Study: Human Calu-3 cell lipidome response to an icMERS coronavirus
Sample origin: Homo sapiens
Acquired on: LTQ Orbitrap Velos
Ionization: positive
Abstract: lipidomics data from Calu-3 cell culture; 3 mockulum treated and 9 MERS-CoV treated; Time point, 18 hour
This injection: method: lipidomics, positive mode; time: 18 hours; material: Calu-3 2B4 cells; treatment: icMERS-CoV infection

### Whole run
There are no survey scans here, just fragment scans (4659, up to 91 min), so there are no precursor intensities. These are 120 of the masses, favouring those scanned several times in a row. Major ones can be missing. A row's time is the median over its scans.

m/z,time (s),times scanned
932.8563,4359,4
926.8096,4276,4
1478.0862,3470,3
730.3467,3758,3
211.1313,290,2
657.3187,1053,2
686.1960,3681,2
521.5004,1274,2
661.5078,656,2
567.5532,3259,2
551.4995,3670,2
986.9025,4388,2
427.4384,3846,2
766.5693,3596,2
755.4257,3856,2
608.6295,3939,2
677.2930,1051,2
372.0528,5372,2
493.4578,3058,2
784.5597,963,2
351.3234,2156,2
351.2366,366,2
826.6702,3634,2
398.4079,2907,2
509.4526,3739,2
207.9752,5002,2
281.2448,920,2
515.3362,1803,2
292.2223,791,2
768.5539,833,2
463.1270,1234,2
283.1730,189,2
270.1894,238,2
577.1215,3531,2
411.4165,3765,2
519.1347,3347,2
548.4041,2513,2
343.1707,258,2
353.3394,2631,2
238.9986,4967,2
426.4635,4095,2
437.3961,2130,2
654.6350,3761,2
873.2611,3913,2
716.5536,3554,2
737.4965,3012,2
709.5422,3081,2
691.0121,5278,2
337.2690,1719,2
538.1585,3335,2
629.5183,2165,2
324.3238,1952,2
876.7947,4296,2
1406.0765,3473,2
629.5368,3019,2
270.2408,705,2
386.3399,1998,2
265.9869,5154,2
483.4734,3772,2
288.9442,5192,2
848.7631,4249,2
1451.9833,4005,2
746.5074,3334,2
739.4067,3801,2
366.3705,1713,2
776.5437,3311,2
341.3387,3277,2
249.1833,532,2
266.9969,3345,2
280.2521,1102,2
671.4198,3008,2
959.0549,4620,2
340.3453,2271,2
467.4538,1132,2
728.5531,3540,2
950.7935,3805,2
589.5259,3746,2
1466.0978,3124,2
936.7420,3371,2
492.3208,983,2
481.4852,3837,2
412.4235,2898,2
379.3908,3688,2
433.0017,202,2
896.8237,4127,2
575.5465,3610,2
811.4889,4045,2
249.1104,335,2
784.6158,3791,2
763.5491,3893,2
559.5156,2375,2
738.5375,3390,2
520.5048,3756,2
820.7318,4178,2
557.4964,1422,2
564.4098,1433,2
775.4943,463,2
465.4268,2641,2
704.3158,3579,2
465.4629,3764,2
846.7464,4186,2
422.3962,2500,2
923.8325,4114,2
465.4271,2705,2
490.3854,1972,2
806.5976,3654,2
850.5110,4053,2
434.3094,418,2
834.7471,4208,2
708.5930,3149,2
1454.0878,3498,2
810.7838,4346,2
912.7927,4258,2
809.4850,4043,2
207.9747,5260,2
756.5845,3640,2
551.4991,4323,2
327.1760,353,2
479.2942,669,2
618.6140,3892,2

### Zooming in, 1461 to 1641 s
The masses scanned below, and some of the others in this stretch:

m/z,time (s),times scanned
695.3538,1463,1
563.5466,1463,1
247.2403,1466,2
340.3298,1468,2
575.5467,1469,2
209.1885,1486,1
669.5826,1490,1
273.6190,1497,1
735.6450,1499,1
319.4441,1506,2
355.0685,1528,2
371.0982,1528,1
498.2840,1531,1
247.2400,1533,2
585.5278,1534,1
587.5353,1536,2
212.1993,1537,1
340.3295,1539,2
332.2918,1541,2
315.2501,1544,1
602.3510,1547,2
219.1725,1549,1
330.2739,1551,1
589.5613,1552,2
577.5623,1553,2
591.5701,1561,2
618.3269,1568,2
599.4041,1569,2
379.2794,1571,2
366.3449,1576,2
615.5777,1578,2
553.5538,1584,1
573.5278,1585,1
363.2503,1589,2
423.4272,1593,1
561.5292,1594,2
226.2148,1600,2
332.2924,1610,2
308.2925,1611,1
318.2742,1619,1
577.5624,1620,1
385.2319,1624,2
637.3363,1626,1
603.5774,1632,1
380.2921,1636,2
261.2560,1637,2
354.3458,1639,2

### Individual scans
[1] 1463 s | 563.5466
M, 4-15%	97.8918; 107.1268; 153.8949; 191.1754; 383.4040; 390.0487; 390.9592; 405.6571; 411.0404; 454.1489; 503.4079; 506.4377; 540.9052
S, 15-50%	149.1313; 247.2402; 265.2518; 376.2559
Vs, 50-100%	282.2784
Tentative composition C36H71N2O2+.
Peak formulas, by exact mass:
  m/z 149.1313 C11H17+
  m/z 191.1754 C9H23N2O2+
  m/z 247.2402 C18H31+
  m/z 265.2518 C18H33O+
  m/z 282.2784 C18H36NO+

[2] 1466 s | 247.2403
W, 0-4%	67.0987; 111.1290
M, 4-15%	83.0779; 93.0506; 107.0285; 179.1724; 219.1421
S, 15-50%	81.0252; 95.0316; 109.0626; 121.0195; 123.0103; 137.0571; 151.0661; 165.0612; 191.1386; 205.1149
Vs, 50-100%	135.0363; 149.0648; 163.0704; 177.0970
Ion formula C18H31+; adduct and structure open. A better scan would help confirm this. Much of the strong signal is not assigned to this ion.

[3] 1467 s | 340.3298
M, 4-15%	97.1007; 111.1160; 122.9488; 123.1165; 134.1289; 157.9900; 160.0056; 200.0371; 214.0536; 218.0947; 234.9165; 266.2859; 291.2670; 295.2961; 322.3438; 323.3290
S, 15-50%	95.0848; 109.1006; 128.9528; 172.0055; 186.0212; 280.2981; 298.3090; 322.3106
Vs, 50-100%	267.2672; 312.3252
By mass alone: 134.1289 C5H16N3O+, 123.1165 C9H15+, 111.1160 C8H15+, 109.1006 C8H13+, 97.1007 C7H13+, 95.0848 C7H11+. No formula scored well. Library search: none.

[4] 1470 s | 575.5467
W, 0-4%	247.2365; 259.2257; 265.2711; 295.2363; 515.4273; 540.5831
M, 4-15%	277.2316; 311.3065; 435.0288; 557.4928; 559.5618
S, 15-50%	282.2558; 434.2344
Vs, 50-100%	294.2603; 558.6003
Ion formula C37H71N2O2+; adduct and structure open. A better scan would help confirm this. Much of the strong signal is not assigned to this ion.

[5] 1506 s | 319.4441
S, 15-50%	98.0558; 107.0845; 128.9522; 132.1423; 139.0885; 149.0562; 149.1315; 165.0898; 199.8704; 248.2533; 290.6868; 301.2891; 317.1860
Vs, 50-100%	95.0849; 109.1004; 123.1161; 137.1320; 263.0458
By mass alone: 109.1004 C8H13+, 107.0845 C8H11+, 95.0849 C7H11+. No formula scored well. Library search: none.

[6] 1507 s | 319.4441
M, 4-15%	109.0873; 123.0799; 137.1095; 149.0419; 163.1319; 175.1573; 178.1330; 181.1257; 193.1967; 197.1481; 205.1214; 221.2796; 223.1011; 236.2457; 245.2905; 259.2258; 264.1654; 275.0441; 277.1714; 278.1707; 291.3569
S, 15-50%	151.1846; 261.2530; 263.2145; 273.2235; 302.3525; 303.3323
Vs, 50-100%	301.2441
No formula scored well. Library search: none.

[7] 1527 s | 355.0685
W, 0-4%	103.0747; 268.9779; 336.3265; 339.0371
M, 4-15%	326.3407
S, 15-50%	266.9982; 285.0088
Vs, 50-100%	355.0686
Likely siloxane background ion.

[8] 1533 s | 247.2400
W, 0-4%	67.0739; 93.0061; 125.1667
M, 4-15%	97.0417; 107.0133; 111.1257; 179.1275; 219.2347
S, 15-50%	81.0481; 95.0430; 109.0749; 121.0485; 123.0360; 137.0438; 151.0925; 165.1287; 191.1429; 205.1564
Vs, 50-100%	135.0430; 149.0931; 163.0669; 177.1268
Ion formula C18H31+; adduct and structure open. A better scan would help confirm this. Much of the strong signal is not assigned to this ion.

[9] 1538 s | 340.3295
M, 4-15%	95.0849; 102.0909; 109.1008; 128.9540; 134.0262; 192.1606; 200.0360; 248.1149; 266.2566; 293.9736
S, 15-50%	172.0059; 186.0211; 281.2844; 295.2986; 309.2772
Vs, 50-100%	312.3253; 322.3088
By mass alone: 109.1008 C8H13+, 102.0909 C5H12NO+, 95.0849 C7H11+. No formula scored well. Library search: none.

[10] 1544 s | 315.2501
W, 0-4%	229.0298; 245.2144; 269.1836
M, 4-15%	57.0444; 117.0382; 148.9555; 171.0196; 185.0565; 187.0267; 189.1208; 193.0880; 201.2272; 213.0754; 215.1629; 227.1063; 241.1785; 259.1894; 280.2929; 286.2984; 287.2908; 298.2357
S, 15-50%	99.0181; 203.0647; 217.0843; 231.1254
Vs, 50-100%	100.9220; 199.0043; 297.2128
By mass alone: 99.0181 C3H3N2O2+, 57.0444 C2H5N2+. No formula scored well. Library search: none.

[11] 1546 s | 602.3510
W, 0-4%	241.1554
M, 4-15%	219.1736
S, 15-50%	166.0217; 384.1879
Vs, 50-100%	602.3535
[M+Na]+ of C34H49N3O5, probably Cn1c(=O)n(Cc2cc(C(C)(C)C)c(O)c(C(C)(C)C)c2)c(=O)n(Cc2cc(C(C)(C)C)c(O)c(C(C)(C)C)c2)c1=O. Class: Benzene and substituted derivatives.
Ranked candidates for C34H49N3O5 [M+Na]+:
  Cn1c(=O)n(Cc2cc(C(C)(C)C)c(O)c(C(C)(C)C)c2)c(=O)n(Cc2cc(C(C)(C)C)c(O)c(C(C)(C)C)c2)c1=O 77%
  something else 23%
Peak formulas, by exact mass:
  m/z 166.0217 C4H5N3NaO3+
  m/z 219.1736 C15H23O+ from *Cc1cc(C(C)(C)C)c(O)c(C(C)(C)C)c1
  m/z 241.1554 C15H22NaO+
  m/z 384.1879 C19H27N3NaO4+
  m/z 602.3535 C34H49N3NaO5+ precursor

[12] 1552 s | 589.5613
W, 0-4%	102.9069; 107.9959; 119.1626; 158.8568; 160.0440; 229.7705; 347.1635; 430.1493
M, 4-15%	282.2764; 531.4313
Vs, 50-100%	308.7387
Tentative composition C38H73N2O2+. A better scan would help confirm this. Much of the strong signal is not assigned to this ion.

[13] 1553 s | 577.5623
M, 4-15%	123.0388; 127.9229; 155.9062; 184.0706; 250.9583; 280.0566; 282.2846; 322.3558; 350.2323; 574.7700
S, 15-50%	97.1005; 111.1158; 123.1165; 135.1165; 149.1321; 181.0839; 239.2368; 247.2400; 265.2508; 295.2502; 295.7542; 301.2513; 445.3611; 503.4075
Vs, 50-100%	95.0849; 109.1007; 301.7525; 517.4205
By mass alone: 149.1321 C11H17+, 135.1165 C10H15+, 123.1165 C9H15+, 111.1158 C8H15+, 109.1007 C8H13+, 97.1005 C7H13+, 95.0849 C7H11+. No formula scored well. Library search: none.

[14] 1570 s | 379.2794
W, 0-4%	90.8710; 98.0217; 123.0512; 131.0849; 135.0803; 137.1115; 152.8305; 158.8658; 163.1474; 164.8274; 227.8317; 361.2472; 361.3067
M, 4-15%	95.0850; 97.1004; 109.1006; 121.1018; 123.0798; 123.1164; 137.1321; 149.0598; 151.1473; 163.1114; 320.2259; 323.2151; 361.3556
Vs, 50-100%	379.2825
Ion formula C21H40NaO4+; adduct and structure open. This ion alone may not settle the call.

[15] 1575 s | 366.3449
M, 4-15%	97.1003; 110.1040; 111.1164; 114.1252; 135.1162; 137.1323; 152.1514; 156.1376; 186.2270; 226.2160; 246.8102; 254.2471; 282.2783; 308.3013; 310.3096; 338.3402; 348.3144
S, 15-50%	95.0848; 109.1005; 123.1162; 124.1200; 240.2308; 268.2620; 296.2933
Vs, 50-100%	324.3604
By mass alone: 156.1376 C9H18NO+, 137.1323 C10H17+, 135.1162 C10H15+, 123.1162 C9H15+, 111.1164 C8H15+, 109.1005 C8H13+, 97.1003 C7H13+, 95.0848 C7H11+. No formula scored well. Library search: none.

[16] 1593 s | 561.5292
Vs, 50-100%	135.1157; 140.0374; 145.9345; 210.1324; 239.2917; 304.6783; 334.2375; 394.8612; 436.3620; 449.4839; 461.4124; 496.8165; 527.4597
Tentative composition C34H70N2NaO2+. This ion alone may not settle the call.

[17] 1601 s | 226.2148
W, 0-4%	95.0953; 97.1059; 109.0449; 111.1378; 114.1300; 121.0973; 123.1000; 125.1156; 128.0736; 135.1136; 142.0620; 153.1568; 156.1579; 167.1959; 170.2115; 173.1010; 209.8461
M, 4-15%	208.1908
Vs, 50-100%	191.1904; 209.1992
Ion formula C14H28NO+; adduct and structure open. A better scan would help confirm this. Much of the strong signal is not assigned to this ion.

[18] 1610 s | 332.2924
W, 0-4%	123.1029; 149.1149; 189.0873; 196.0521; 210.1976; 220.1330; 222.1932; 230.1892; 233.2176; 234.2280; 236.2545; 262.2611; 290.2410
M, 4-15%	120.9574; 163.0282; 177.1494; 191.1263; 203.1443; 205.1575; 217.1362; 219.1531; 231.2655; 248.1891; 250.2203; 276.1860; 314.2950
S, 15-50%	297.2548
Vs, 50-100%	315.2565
Ion formula C22H38NO+; adduct and structure open. A better scan would help confirm this.

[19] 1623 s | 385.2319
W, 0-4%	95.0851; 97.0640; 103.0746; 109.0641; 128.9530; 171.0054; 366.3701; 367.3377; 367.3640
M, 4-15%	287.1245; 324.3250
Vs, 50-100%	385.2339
Likely formula C22H34O4 ([M+Na]+, ion C22H34NaO4+).

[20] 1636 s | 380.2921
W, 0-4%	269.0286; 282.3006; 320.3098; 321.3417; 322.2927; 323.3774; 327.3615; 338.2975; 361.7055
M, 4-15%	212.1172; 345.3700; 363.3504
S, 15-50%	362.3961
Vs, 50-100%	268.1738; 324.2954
Ion formula C26H38NO+; adduct and structure open. A better scan would help confirm this. Much of the strong signal is not assigned to this ion.

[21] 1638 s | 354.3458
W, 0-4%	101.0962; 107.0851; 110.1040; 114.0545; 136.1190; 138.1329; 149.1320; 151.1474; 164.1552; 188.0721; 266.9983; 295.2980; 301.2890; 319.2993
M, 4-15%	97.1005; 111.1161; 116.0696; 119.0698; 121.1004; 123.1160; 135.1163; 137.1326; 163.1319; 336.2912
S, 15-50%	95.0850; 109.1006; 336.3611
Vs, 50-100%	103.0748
By mass alone: 137.1326 C10H17+, 123.1160 C9H15+, 121.1004 C9H13+, 119.0698 C5H11O3+, 116.0696 C5H10NO2+, 111.1161 C8H15+, 109.1006 C8H13+, 103.0748 C5H11O2+, 97.1005 C7H13+, 95.0850 C7H11+. No formula scored well. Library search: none.

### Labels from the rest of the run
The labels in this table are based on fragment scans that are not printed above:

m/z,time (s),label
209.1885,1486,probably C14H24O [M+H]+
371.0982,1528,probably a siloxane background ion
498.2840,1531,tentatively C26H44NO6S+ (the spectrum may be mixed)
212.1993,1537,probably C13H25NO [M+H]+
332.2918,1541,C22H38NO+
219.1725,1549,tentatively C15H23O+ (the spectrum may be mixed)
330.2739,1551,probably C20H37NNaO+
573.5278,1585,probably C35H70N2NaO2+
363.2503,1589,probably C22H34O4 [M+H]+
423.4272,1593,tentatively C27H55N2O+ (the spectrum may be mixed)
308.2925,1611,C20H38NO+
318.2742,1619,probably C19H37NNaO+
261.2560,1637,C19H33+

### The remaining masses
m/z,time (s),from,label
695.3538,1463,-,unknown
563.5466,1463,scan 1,tentatively C36H71N2O2+
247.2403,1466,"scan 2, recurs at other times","probably C18H31+ (the spectrum may be mixed) (perhaps background, or a peak's tail)"
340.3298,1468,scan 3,unknown
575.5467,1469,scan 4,probably C37H71N2O2+ (the spectrum may be mixed)
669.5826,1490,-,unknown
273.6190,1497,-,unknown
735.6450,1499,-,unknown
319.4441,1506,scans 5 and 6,unknown
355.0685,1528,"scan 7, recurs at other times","probably a siloxane background ion (perhaps background, or a peak's tail)"
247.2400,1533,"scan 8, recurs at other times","probably C18H31+ (the spectrum may be mixed) (perhaps background, or a peak's tail)"
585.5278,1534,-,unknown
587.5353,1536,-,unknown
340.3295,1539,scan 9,unknown
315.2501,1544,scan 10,unknown
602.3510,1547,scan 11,"likely Cn1c(=O)n(Cc2cc(C(C)(C)C)c(O)c(C(C)(C)C)c2)c(=O)n(Cc2cc(C(C)(C)C)c(O)c(C(C)(C)C)c2)c1=O, C34H49N3O5 [M+Na]+, usually a lab contaminant"
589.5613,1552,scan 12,tentatively C38H73N2O2+ (the spectrum may be mixed)
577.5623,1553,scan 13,unknown
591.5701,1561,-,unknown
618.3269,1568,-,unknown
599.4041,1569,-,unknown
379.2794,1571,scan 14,probably C21H40NaO4+
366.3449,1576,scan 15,unknown
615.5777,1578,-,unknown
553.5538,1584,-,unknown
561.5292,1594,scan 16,tentatively C34H70N2NaO2+
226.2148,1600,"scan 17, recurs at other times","probably C14H28NO+ (the spectrum may be mixed) (perhaps background, or a peak's tail)"
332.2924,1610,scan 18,probably C22H38NO+
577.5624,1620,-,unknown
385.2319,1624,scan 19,probably C22H34O4 [M+Na]+
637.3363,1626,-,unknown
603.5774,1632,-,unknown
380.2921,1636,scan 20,probably C26H38NO+ (the spectrum may be mixed)
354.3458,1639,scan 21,unknown